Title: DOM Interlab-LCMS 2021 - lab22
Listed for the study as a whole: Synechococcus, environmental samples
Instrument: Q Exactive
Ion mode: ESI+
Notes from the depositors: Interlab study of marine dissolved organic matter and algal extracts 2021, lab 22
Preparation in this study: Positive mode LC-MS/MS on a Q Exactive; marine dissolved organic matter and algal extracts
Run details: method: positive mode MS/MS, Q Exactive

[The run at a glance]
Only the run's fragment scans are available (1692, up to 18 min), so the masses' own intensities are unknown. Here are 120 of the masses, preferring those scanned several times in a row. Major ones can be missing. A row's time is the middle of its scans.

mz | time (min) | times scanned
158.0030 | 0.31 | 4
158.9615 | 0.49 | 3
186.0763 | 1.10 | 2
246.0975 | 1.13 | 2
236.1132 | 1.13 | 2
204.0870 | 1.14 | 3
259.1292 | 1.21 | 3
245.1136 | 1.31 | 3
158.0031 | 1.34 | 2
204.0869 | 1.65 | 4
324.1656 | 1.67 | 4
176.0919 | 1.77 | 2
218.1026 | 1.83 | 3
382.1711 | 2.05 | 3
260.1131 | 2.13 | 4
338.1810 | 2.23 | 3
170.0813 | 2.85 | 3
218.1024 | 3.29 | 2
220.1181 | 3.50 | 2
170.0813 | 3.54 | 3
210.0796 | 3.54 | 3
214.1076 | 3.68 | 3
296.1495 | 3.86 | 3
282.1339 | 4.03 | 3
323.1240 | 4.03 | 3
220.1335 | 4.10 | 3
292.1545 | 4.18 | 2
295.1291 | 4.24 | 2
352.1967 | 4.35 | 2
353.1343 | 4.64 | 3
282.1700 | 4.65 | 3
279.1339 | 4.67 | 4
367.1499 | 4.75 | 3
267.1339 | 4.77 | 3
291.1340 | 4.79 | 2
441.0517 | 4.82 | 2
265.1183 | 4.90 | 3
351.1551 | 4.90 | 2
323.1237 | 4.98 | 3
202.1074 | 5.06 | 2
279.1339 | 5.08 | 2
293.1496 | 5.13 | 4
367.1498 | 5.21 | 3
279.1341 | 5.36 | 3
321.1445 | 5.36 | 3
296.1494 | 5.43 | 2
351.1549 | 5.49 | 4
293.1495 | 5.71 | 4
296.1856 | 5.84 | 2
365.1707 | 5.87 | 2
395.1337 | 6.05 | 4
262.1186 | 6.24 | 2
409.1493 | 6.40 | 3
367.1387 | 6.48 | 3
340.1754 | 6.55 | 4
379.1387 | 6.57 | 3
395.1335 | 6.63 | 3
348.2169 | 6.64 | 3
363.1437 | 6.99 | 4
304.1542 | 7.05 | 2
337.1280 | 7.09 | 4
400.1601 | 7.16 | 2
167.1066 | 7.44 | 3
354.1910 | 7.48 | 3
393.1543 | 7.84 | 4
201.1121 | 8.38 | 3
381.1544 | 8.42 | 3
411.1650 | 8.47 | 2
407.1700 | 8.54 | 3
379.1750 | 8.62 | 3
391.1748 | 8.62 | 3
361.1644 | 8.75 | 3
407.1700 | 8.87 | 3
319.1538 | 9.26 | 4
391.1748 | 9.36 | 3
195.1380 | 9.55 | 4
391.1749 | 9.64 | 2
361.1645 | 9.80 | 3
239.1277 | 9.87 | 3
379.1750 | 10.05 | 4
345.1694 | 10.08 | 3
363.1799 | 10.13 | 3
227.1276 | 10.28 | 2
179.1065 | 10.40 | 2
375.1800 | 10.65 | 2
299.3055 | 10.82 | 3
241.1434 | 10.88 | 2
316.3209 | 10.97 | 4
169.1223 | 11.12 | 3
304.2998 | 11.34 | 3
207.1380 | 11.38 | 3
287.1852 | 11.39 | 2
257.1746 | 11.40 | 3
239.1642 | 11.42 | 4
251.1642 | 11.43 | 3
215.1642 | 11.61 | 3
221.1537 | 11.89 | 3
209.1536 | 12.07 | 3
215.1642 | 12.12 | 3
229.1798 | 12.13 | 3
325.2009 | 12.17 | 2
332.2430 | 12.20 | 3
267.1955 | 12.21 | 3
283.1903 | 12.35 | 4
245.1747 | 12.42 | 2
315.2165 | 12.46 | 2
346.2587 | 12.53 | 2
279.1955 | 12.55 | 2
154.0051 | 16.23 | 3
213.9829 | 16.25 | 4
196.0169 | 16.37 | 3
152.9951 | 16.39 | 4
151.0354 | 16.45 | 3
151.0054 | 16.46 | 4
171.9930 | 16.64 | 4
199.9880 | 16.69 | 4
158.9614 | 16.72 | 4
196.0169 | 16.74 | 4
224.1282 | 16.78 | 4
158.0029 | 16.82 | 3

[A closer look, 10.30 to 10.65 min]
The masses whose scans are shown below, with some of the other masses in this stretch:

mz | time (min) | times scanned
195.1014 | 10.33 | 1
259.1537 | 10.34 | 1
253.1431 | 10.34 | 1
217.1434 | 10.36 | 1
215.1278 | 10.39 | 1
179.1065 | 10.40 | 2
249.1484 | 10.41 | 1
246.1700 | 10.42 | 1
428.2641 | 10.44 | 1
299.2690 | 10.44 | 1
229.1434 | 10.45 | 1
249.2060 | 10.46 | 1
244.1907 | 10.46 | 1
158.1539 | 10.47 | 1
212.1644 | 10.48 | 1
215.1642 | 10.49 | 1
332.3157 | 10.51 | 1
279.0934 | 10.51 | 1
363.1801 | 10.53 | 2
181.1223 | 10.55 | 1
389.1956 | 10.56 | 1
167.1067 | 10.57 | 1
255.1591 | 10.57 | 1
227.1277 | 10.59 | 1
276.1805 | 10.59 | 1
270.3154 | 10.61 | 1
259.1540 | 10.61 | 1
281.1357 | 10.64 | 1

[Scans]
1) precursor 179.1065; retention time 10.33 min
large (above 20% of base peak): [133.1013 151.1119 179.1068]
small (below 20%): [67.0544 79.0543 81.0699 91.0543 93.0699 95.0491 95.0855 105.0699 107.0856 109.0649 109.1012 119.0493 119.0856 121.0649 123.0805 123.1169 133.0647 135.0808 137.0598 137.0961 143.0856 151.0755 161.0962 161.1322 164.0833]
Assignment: The ion is C11H15O2+.
Annotated peaks:
67.0544 C5H7+
79.0543 C6H7+
81.0699 C6H9+ (C5H6O2 lost)
91.0543 C7H7+ (C4H8O2 lost)
93.0699 C7H9+ (C4H6O2 lost)
95.0491 C6H7O+ (C5H8O lost)
95.0855 C7H11+ (C4H4O2 lost)
105.0699 C8H9+ (C3H6O2 lost)
107.0856 C8H11+ (C3H4O2 lost)
109.0649 C7H9O+ (C4H6O lost)
109.1012 C8H13+ (C3H2O2 lost)
119.0856 C9H11+ (C2H4O2 lost)
121.0649 C8H9O+ (C3H6O lost)
123.0805 C8H11O+ (C3H4O lost)
123.1169 C9H15+ (C2O2 lost)
133.1013 C10H13+ (CH2O2 lost)
135.0808 C9H11O+ (C2H4O lost)
137.0598 C8H9O2+ (C3H6 lost)
137.0961 C9H13O+ (C2H2O lost)
143.0856 C11H11+ (2 H2O lost)
151.1119 C10H15O+ (CO lost)
161.0962 C11H13O+ (H2O lost)
179.1068 C11H15O2+ (precursor)

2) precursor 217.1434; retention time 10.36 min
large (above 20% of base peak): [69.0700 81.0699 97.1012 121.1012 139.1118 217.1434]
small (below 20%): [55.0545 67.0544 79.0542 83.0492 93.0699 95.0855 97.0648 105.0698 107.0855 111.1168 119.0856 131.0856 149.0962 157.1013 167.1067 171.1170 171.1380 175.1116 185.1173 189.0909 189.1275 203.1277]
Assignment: C11H20O4, seen as [M+H]+. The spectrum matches 10-Methoxy-10-oxodecanoic acid, COC(=O)CCCCCCCCC(=O)O (MSI level 2).
Annotated peaks:
55.0545 C4H7+
67.0544 C5H7+
69.0700 C5H9+
79.0542 C6H7+
81.0699 C6H9+
83.0492 C5H7O+
93.0699 C7H9+
95.0855 C7H11+
97.0648 C6H9O+
97.1012 C7H13+
105.0698 C8H9+
107.0855 C8H11+
111.1168 C8H15+
119.0856 C9H11+
121.1012 C9H13+
131.0856 C10H11+
139.1118 C9H15O+ (C2H6O3 lost)
149.0962 C10H13O+
167.1067 C10H15O2+
171.1380 C10H19O2+ (CH2O2 lost)
185.1173 C10H17O3+ (CH4O lost)
203.1277 C10H19O4+ (CH2 lost)
217.1434 C11H21O4+ (precursor)

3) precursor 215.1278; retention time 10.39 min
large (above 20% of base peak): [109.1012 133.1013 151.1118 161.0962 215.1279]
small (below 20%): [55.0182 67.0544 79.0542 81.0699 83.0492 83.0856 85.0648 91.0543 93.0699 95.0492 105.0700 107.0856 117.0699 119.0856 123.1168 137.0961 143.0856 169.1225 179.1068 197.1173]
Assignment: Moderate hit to 2-Undecenedioic acid, O=C(O)C=CCCCCCCCC(=O)O; C11H18O4 as [M+H]+. The formula is firmer than the structure. Shorthand FA 11:2;O2.
Annotated peaks:
79.0542 C6H7+
81.0699 C6H9+
83.0492 C5H7O+
85.0648 C5H9O+
91.0543 C7H7+
93.0699 C7H9+
95.0492 C6H7O+
105.0700 C8H9+
107.0856 C8H11+
109.1012 C8H13+
123.1168 C9H15+ (C2H4O4 lost)
133.1013 C10H13+
151.1118 C10H15O+ (CH2O2 + H2O lost)
215.1279 C11H19O4+ (precursor)

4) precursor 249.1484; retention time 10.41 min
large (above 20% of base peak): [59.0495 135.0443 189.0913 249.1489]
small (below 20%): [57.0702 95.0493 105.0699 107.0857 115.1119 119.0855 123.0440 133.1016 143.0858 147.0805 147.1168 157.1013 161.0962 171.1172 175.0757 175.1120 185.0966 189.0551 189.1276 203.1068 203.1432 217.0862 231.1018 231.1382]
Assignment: The ion is C15H21O3+.
Annotated peaks:
57.0702 C4H9+
59.0495 C3H7O+
95.0493 C6H7O+
105.0699 C8H9+
107.0857 C8H11+
115.1119 C7H15O+
119.0855 C9H11+
123.0440 C7H7O2+
133.1016 C10H13+
135.0443 C8H7O2+
143.0858 C11H11+
147.0805 C10H11O+
147.1168 C11H15+
157.1013 C12H13+ (C3H8O3 lost)
161.0962 C11H13O+ (C4H8O2 lost)
171.1172 C13H15+ (C2H6O3 lost)
175.0757 C11H11O2+ (C4H10O lost)
175.1120 C12H15O+ (C3H6O2 lost)
185.0966 C13H13O+
189.0913 C12H13O2+ (C3H8O lost)
189.1276 C13H17O+ (C2H4O2 lost)
203.1068 C13H15O2+ (C2H6O lost)
203.1432 C14H19O+ (CH2O2 lost)
231.1382 C15H19O2+ (H2O lost)
249.1489 C15H21O3+ (precursor)

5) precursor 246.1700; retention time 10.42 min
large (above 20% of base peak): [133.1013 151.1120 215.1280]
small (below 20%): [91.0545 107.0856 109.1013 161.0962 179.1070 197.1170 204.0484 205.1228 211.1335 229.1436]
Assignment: The ion is C12H24NO4+.
Annotated peaks:
91.0545 C7H7+
107.0856 C8H11+
109.1013 C8H13+
133.1013 C10H13+
151.1120 C10H15O+
161.0962 C11H13O+
179.1070 C11H15O2+
197.1170 C11H17O3+
211.1335 C12H19O3+ (H2O + NH3 lost)
215.1280 C11H19O4+ (CH5N lost)
229.1436 C12H21O4+ (NH3 lost)

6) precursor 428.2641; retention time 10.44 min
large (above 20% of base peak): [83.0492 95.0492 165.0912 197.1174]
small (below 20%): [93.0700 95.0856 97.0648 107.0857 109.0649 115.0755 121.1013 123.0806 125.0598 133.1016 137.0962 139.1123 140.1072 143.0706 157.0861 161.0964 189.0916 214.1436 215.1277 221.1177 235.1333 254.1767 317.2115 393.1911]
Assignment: C22H38NO7+; most likely C22H37NO7 as [M+H]+. No structure assigned.
Annotated peaks:
83.0492 C5H7O+
93.0700 C7H9+
95.0492 C6H7O+
95.0856 C7H11+
97.0648 C6H9O+
107.0857 C8H11+
109.0649 C7H9O+
115.0755 C6H11O2+
121.1013 C9H13+
123.0806 C8H11O+
125.0598 C7H9O2+
133.1016 C10H13+
137.0962 C9H13O+
139.1123 C9H15O+
140.1072 C8H14NO+
143.0706 C7H11O3+
157.0861 C8H13O3+
161.0964 C11H13O+
165.0912 C10H13O2+
189.0916 C12H13O2+
197.1174 C11H17O3+
214.1436 C11H20NO3+
215.1277 C11H19O4+
221.1177 C13H17O3+
235.1333 C14H19O3+
317.2115 C20H29O3+

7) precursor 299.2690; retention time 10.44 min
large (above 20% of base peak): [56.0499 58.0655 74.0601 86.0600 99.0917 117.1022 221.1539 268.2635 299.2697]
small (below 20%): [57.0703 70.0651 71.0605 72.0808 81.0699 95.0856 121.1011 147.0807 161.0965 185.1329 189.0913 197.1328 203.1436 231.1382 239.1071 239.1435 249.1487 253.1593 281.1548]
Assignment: The ion is C17H35N2O2+. This scan alone may not settle the call.
Annotated peaks:
56.0499 C3H6N+
57.0703 C4H9+
58.0655 C3H8N+
70.0651 C4H8N+
71.0605 C3H7N2+
72.0808 C4H10N+
74.0601 C3H8NO+
81.0699 C6H9+
86.0600 C4H8NO+
95.0856 C7H11+
99.0917 C5H11N2+
117.1022 C5H13N2O+
121.1011 C9H13+
147.0807 C10H11O+
161.0965 C11H13O+
299.2697 C17H35N2O2+ (precursor)

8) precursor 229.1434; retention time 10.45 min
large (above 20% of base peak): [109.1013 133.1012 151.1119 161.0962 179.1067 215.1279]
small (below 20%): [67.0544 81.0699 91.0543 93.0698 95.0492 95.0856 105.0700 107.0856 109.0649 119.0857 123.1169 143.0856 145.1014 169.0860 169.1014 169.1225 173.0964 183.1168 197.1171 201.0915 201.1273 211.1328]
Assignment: C12H21O4+; most likely C12H20O4 as [M+H]+. No structure assigned.
Annotated peaks:
67.0544 C5H7+
81.0699 C6H9+
91.0543 C7H7+
93.0698 C7H9+
95.0492 C6H7O+
95.0856 C7H11+
105.0700 C8H9+
107.0856 C8H11+
109.0649 C7H9O+
109.1013 C8H13+
119.0857 C9H11+
123.1169 C9H15+
133.1012 C10H13+
143.0856 C11H11+
145.1014 C11H13+
151.1119 C10H15O+ (C2H6O3 lost)
161.0962 C11H13O+
169.0860 C9H13O3+ (C3H8O lost)
169.1225 C10H17O2+ (C2H4O2 lost)
179.1067 C11H15O2+
197.1171 C11H17O3+ (CH4O lost)
211.1328 C12H19O3+ (H2O lost)
215.1279 C11H19O4+ (CH2 lost)

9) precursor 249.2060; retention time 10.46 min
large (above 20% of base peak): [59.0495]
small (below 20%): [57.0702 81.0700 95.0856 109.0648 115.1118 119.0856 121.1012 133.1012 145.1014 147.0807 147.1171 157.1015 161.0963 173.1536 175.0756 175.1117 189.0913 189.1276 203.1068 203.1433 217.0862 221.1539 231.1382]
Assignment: C13H29O4+; most likely C13H28O4 as [M+H]+. No structure assigned.
Annotated peaks:
57.0702 C4H9+
59.0495 C3H7O+
115.1118 C7H15O+

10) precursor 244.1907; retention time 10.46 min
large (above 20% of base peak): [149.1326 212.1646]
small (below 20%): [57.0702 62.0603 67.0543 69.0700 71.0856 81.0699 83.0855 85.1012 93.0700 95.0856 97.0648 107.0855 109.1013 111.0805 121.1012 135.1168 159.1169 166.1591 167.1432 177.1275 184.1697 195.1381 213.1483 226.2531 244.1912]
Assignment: C13H26NO3+; most likely C13H25NO3 as [M+H]+. No structure assigned. Likely class: Fatty Acyls.
Annotated peaks:
57.0702 C4H9+
62.0603 C2H8NO+
69.0700 C5H9+
71.0856 C5H11+
81.0699 C6H9+
83.0855 C6H11+
93.0700 C7H9+
97.0648 C6H9O+
107.0855 C8H11+
111.0805 C7H11O+
149.1326 C11H17+
159.1169 C12H15+
166.1591 C11H20N+ (C2H6O3 lost)
167.1432 C11H19O+ (C2H7NO2 lost)
184.1697 C11H22NO+ (C2H4O2 lost)
212.1646 C12H22NO2+ (CH4O lost)
244.1912 C13H26NO3+ (precursor)

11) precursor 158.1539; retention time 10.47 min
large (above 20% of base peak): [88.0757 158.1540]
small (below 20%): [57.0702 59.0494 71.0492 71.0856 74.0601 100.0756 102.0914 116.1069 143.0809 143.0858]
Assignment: C9H20NO+; most likely C9H19NO as [M+H]+. No structure assigned.
Annotated peaks:
57.0702 C4H9+
59.0494 C3H7O+ (C6H13N lost)
71.0856 C5H11+ (C4H9NO lost)
74.0601 C3H8NO+ (C6H12 lost)
88.0757 C4H10NO+ (C5H10 lost)
100.0756 C5H10NO+ (C4H10 lost)
102.0914 C5H12NO+ (C4H8 lost)
116.1069 C6H14NO+ (C3H6 lost)
158.1540 C9H20NO+ (precursor)

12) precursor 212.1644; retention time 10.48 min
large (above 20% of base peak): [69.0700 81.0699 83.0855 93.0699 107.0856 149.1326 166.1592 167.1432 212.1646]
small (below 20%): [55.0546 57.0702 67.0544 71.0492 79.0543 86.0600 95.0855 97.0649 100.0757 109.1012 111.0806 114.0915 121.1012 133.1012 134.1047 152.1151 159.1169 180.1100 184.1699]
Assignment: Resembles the [M+H-H2O]+ spectrum of Dodecanedioic acid (O=C(O)CCCCCCCCCCC(=O)O, m/z 213.1485); the precursor differs by +HN -O. 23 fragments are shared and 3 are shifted. That gives C12H22NO2+. Treat the relationship as a lead only.
Annotated peaks:
55.0546 C4H7+
57.0702 C4H9+
67.0544 C5H7+
69.0700 C5H9+
71.0492 C4H7O+
79.0543 C6H7+
81.0699 C6H9+
83.0855 C6H11+
93.0699 C7H9+
95.0855 C7H11+
97.0649 C6H9O+
107.0856 C8H11+
109.1012 C8H13+
111.0806 C7H11O+
114.0915 C6H12NO+ (C6H10O lost)
121.1012 C9H13+ (C3H9NO2 lost)
133.1012 C10H13+
149.1326 C11H17+ (CH5NO2 lost)
159.1169 C12H15+ (2 H2O + NH3 lost)
166.1592 C11H20N+ (CH2O2 lost)
167.1432 C11H19O+ (CH3NO lost)
212.1646 C12H22NO2+ (precursor)

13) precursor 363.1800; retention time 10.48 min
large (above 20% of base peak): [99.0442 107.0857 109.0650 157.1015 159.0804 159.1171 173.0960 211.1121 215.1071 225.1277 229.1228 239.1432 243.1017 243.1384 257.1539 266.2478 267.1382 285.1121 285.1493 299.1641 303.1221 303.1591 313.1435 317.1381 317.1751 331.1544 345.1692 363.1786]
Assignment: C20H27O6+; most likely C20H26O6 as [M+H]+. No structure assigned.
Annotated peaks:
99.0442 C5H7O2+
107.0857 C8H11+
109.0650 C7H9O+
157.1015 C12H13+
159.0804 C11H11O+
159.1171 C12H15+
173.0960 C12H13O+
211.1121 C15H15O+
215.1071 C14H15O2+
225.1277 C16H17O+
229.1228 C15H17O2+
239.1432 C17H19O+
243.1017 C15H15O3+
243.1384 C16H19O2+
257.1539 C17H21O2+
267.1382 C18H19O2+
285.1121 C17H17O4+
285.1493 C18H21O3+ (C2H6O3 lost)
299.1641 C19H23O3+ (CH2O2 + H2O lost)
303.1221 C17H19O5+ (C3H8O lost)
303.1591 C18H23O4+ (C2H4O2 lost)
313.1435 C19H21O4+
317.1381 C18H21O5+ (C2H6O lost)
317.1751 C19H25O4+ (CH2O2 lost)
331.1544 C19H23O5+ (CH4O lost)
345.1692 C20H25O5+ (H2O lost)
363.1786 C20H27O6+ (precursor)

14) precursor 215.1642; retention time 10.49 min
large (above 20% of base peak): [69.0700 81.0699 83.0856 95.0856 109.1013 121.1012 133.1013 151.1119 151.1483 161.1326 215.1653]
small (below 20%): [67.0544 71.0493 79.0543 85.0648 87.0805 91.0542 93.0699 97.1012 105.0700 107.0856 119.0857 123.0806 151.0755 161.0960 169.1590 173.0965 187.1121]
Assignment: C12H23O3+; most likely C12H22O3 as [M+H]+. No structure assigned.
Annotated peaks:
67.0544 C5H7+
69.0700 C5H9+
71.0493 C4H7O+
79.0543 C6H7+
81.0699 C6H9+
83.0856 C6H11+
85.0648 C5H9O+
87.0805 C5H11O+
91.0542 C7H7+
93.0699 C7H9+
95.0856 C7H11+
97.1012 C7H13+
105.0700 C8H9+
107.0856 C8H11+
109.1013 C8H13+
119.0857 C9H11+
121.1012 C9H13+
133.1013 C10H13+
151.1119 C10H15O+
151.1483 C11H19+ (CH2O2 + H2O lost)
161.1326 C12H17+ (3 H2O lost)
169.1590 C11H21O+ (CH2O2 lost)
215.1653 C12H23O3+ (precursor)

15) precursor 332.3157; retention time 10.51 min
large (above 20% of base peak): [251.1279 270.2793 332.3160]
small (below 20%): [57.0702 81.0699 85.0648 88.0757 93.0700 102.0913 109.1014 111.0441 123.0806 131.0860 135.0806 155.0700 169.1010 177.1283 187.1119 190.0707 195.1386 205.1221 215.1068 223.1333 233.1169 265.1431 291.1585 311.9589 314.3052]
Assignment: Tentative composition C19H42NO3+.

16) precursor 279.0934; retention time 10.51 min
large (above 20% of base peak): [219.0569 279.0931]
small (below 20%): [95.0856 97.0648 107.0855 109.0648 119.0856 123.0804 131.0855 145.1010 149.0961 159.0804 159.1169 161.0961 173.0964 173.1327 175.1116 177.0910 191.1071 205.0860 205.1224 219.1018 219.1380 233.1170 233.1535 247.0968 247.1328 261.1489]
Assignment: The ion is C18H16OP+.

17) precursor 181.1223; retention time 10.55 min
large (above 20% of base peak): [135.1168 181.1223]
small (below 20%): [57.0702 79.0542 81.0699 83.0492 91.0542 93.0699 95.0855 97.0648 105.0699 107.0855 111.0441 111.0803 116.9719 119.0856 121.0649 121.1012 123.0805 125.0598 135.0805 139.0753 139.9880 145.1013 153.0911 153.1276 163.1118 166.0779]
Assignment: Putatively Dihydroactinidiolide (C11H16O2, [M+H]+): CC1(C)CCCC2(C)OC(=O)C=C12.
Annotated peaks:
57.0702 C4H9+
79.0542 C6H7+
81.0699 C6H9+
91.0542 C7H7+ (C4H10O2 lost)
93.0699 C7H9+ (C4H8O2 lost)
95.0855 C7H11+ (C4H6O2 lost)
97.0648 C6H9O+ (C5H8O lost)
105.0699 C8H9+ (C3H8O2 lost)
107.0855 C8H11+ (C3H6O2 lost)
111.0441 C6H7O2+ (C5H10 lost)
119.0856 C9H11+ (C2H6O2 lost)
121.0649 C8H9O+ (C3H8O lost)
121.1012 C9H13+ (C2H4O2 lost)
123.0805 C8H11O+ (C3H6O lost)
125.0598 C7H9O2+ (C4H8 lost)
135.1168 C10H15+ (CH2O2 lost)
139.0753 C8H11O2+ (C3H6 lost)
145.1013 C11H13+ (2 H2O lost)
153.1276 C10H17O+ (CO lost)
163.1118 C11H15O+ (H2O lost)
181.1223 C11H17O2+ (precursor)

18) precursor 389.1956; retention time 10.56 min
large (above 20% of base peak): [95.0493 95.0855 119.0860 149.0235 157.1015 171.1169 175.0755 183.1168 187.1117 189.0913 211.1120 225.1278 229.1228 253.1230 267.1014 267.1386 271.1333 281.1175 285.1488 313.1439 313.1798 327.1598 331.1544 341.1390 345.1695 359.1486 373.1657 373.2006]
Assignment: Tentative composition C22H29O6+.
Annotated peaks:
95.0493 C6H7O+
95.0855 C7H11+
119.0860 C9H11+
149.0235 C8H5O3+
157.1015 C12H13+
171.1169 C13H15+
175.0755 C11H11O2+
183.1168 C14H15+
187.1117 C13H15O+
189.0913 C12H13O2+
211.1120 C15H15O+
225.1278 C16H17O+
229.1228 C15H17O2+
253.1230 C17H17O2+
267.1386 C18H19O2+
271.1333 C17H19O3+
285.1488 C18H21O3+
313.1439 C19H21O4+ (C3H8O2 lost)
313.1798 C20H25O3+ (C2H4O3 lost)
327.1598 C20H23O4+ (C2H6O2 lost)
331.1544 C19H23O5+ (C3H6O lost)
341.1390 C20H21O5+
345.1695 C20H25O5+ (C2H4O lost)
359.1486 C20H23O6+ (C2H6 lost)
373.1657 C21H25O6+ (CH4 lost)

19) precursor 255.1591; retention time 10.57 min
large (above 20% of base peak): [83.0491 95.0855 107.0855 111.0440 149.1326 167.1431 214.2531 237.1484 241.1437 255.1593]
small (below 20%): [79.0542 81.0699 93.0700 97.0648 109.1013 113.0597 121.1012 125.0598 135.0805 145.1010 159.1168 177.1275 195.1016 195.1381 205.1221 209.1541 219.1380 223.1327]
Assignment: The ion is C14H23O4+.
Annotated peaks:
79.0542 C6H7+
81.0699 C6H9+
83.0491 C5H7O+
93.0700 C7H9+
95.0855 C7H11+
97.0648 C6H9O+
107.0855 C8H11+
109.1013 C8H13+
111.0440 C6H7O2+
113.0597 C6H9O2+
121.1012 C9H13+
125.0598 C7H9O2+
135.0805 C9H11O+
145.1010 C11H13+
149.1326 C11H17+
159.1168 C12H15+
167.1431 C11H19O+ (C3H4O3 lost)
177.1275 C12H17O+ (C2H6O3 lost)
195.1016 C11H15O3+ (C3H8O lost)
195.1381 C12H19O2+ (C2H4O2 lost)
205.1221 C13H17O2+
209.1541 C13H21O2+ (CH2O2 lost)
219.1380 C14H19O2+ (2 H2O lost)
223.1327 C13H19O3+ (CH4O lost)
237.1484 C14H21O3+ (H2O lost)
241.1437 C13H21O4+ (CH2 lost)
255.1593 C14H23O4+ (precursor)

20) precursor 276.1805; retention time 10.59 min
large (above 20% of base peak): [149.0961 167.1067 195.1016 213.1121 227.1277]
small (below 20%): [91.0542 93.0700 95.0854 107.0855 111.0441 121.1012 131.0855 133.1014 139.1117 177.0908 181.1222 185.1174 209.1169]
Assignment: The ion is C13H26NO5+.
Annotated peaks:
91.0542 C7H7+
111.0441 C6H7O2+
121.1012 C9H13+
131.0855 C10H11+
139.1117 C9H15O+
149.0961 C10H13O+
167.1067 C10H15O2+
177.0908 C11H13O2+
181.1222 C11H17O2+
195.1016 C11H15O3+
213.1121 C11H17O4+
227.1277 C12H19O4+

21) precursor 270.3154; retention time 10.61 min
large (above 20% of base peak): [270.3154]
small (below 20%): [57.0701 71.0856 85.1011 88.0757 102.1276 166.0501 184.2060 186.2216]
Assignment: The ion is C18H40N+.
Annotated peaks:
57.0701 C4H9+
71.0856 C5H11+
85.1011 C6H13+
102.1276 C6H16N+
184.2060 C12H26N+ (C6H14 lost)
186.2216 C12H28N+ (C6H12 lost)
270.3154 C18H40N+ (precursor)

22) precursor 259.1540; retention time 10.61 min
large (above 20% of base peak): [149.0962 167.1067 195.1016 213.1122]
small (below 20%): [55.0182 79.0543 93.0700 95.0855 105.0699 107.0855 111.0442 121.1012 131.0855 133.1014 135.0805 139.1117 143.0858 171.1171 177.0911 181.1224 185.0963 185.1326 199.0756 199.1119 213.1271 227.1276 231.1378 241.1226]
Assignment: [M+H]+ of C13H22O5; a weak lead is dimethyl 4-oxoundecanedioate, COC(=O)CCCCCCC(=O)CCC(=O)OC or something close to it.
Annotated peaks:
93.0700 C7H9+
95.0855 C7H11+
107.0855 C8H11+
111.0442 C6H7O2+
121.1012 C9H13+
131.0855 C10H11+
133.1014 C10H13+
139.1117 C9H15O+
143.0858 C11H11+
149.0962 C10H13O+
167.1067 C10H15O2+ (C3H8O3 lost)
177.0911 C11H13O2+
181.1224 C11H17O2+ (C2H6O3 lost)
195.1016 C11H15O3+
213.1122 C11H17O4+ (C2H6O lost)
227.1276 C12H19O4+ (CH4O lost)
Structure candidates for C13H22O5 [M+H]+, most likely first:
dimethyl 4-oxoundecanedioate, COC(=O)CCCCCCC(=O)CCC(=O)OC, p=0.14
not listed, p=0.86

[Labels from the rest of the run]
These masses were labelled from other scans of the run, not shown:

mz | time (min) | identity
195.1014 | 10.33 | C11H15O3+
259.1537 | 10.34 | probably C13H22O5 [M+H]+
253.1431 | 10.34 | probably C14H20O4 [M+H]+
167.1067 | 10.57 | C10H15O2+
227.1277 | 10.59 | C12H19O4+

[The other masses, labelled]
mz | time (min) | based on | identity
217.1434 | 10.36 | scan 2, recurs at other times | putatively 10-Methoxy-10-oxodecanoic acid, C11H20O4 [M+H]+, usually a lab contaminant (perhaps background, or a peak's tail)
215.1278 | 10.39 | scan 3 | tentatively 2-Undecenedioic acid or an isomer, C11H18O4 [M+H]+
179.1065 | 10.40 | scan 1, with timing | probably [M+H-2H2O]+ of the molecule that gives 215.1278 (tentatively 2-Undecenedioic acid or an isomer)
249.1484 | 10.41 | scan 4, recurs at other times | C15H21O3+ (perhaps background, or a peak's tail)
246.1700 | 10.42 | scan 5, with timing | probably [M+NH4]+ of the molecule that gives 229.1434 (C12H20O4)
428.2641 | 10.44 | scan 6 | probably C22H37NO7 [M+H]+
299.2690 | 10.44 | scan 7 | probably C17H35N2O2+
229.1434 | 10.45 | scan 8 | probably C12H20O4 [M+H]+
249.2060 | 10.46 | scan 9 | probably C13H28O4 [M+H]+
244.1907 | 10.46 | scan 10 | probably C13H25NO3 [M+H]+
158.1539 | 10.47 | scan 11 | probably C9H19NO [M+H]+
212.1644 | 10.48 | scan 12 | C12H22NO2+
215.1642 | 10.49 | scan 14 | probably C12H22O3 [M+H]+
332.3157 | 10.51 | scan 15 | tentatively C19H42NO3+
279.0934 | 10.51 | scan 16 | probably C18H16OP+
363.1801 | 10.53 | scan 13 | probably C20H26O6 [M+H]+
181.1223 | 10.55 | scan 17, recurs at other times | putatively Dihydroactinidiolide, C11H16O2 [M+H]+ (perhaps background, or a peak's tail)
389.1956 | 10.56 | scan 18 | tentatively C22H29O6+
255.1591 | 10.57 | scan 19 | C14H23O4+
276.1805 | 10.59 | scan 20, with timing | probably [M+NH4]+ of the molecule that gives 259.1540 (tentatively dimethyl 4-oxoundecanedioate or an isomer)
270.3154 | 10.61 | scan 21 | C18H40N+
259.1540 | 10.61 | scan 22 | tentatively dimethyl 4-oxoundecanedioate or an isomer, C13H22O5 [M+H]+
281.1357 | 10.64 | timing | probably [M+Na]+ of the molecule that gives 259.1540 (tentatively dimethyl 4-oxoundecanedioate or an isomer)

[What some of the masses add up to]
- At 10.39 min, 2 masses probably come from one molecule, tentatively 2-Undecenedioic acid or an isomer (C11H18O4): 215.1278 [M+H]+ and 179.1065 [M+H-2H2O]+.
- At 10.45 min, 2 masses probably come from one molecule, C12H20O4: 229.1434 [M+H]+ and 246.1700 [M+NH4]+.
- At 10.61 min, 3 masses probably come from one molecule, tentatively dimethyl 4-oxoundecanedioate or an isomer (C13H22O5): 259.1540 [M+H]+, 281.1357 [M+Na]+ and 276.1805 [M+NH4]+.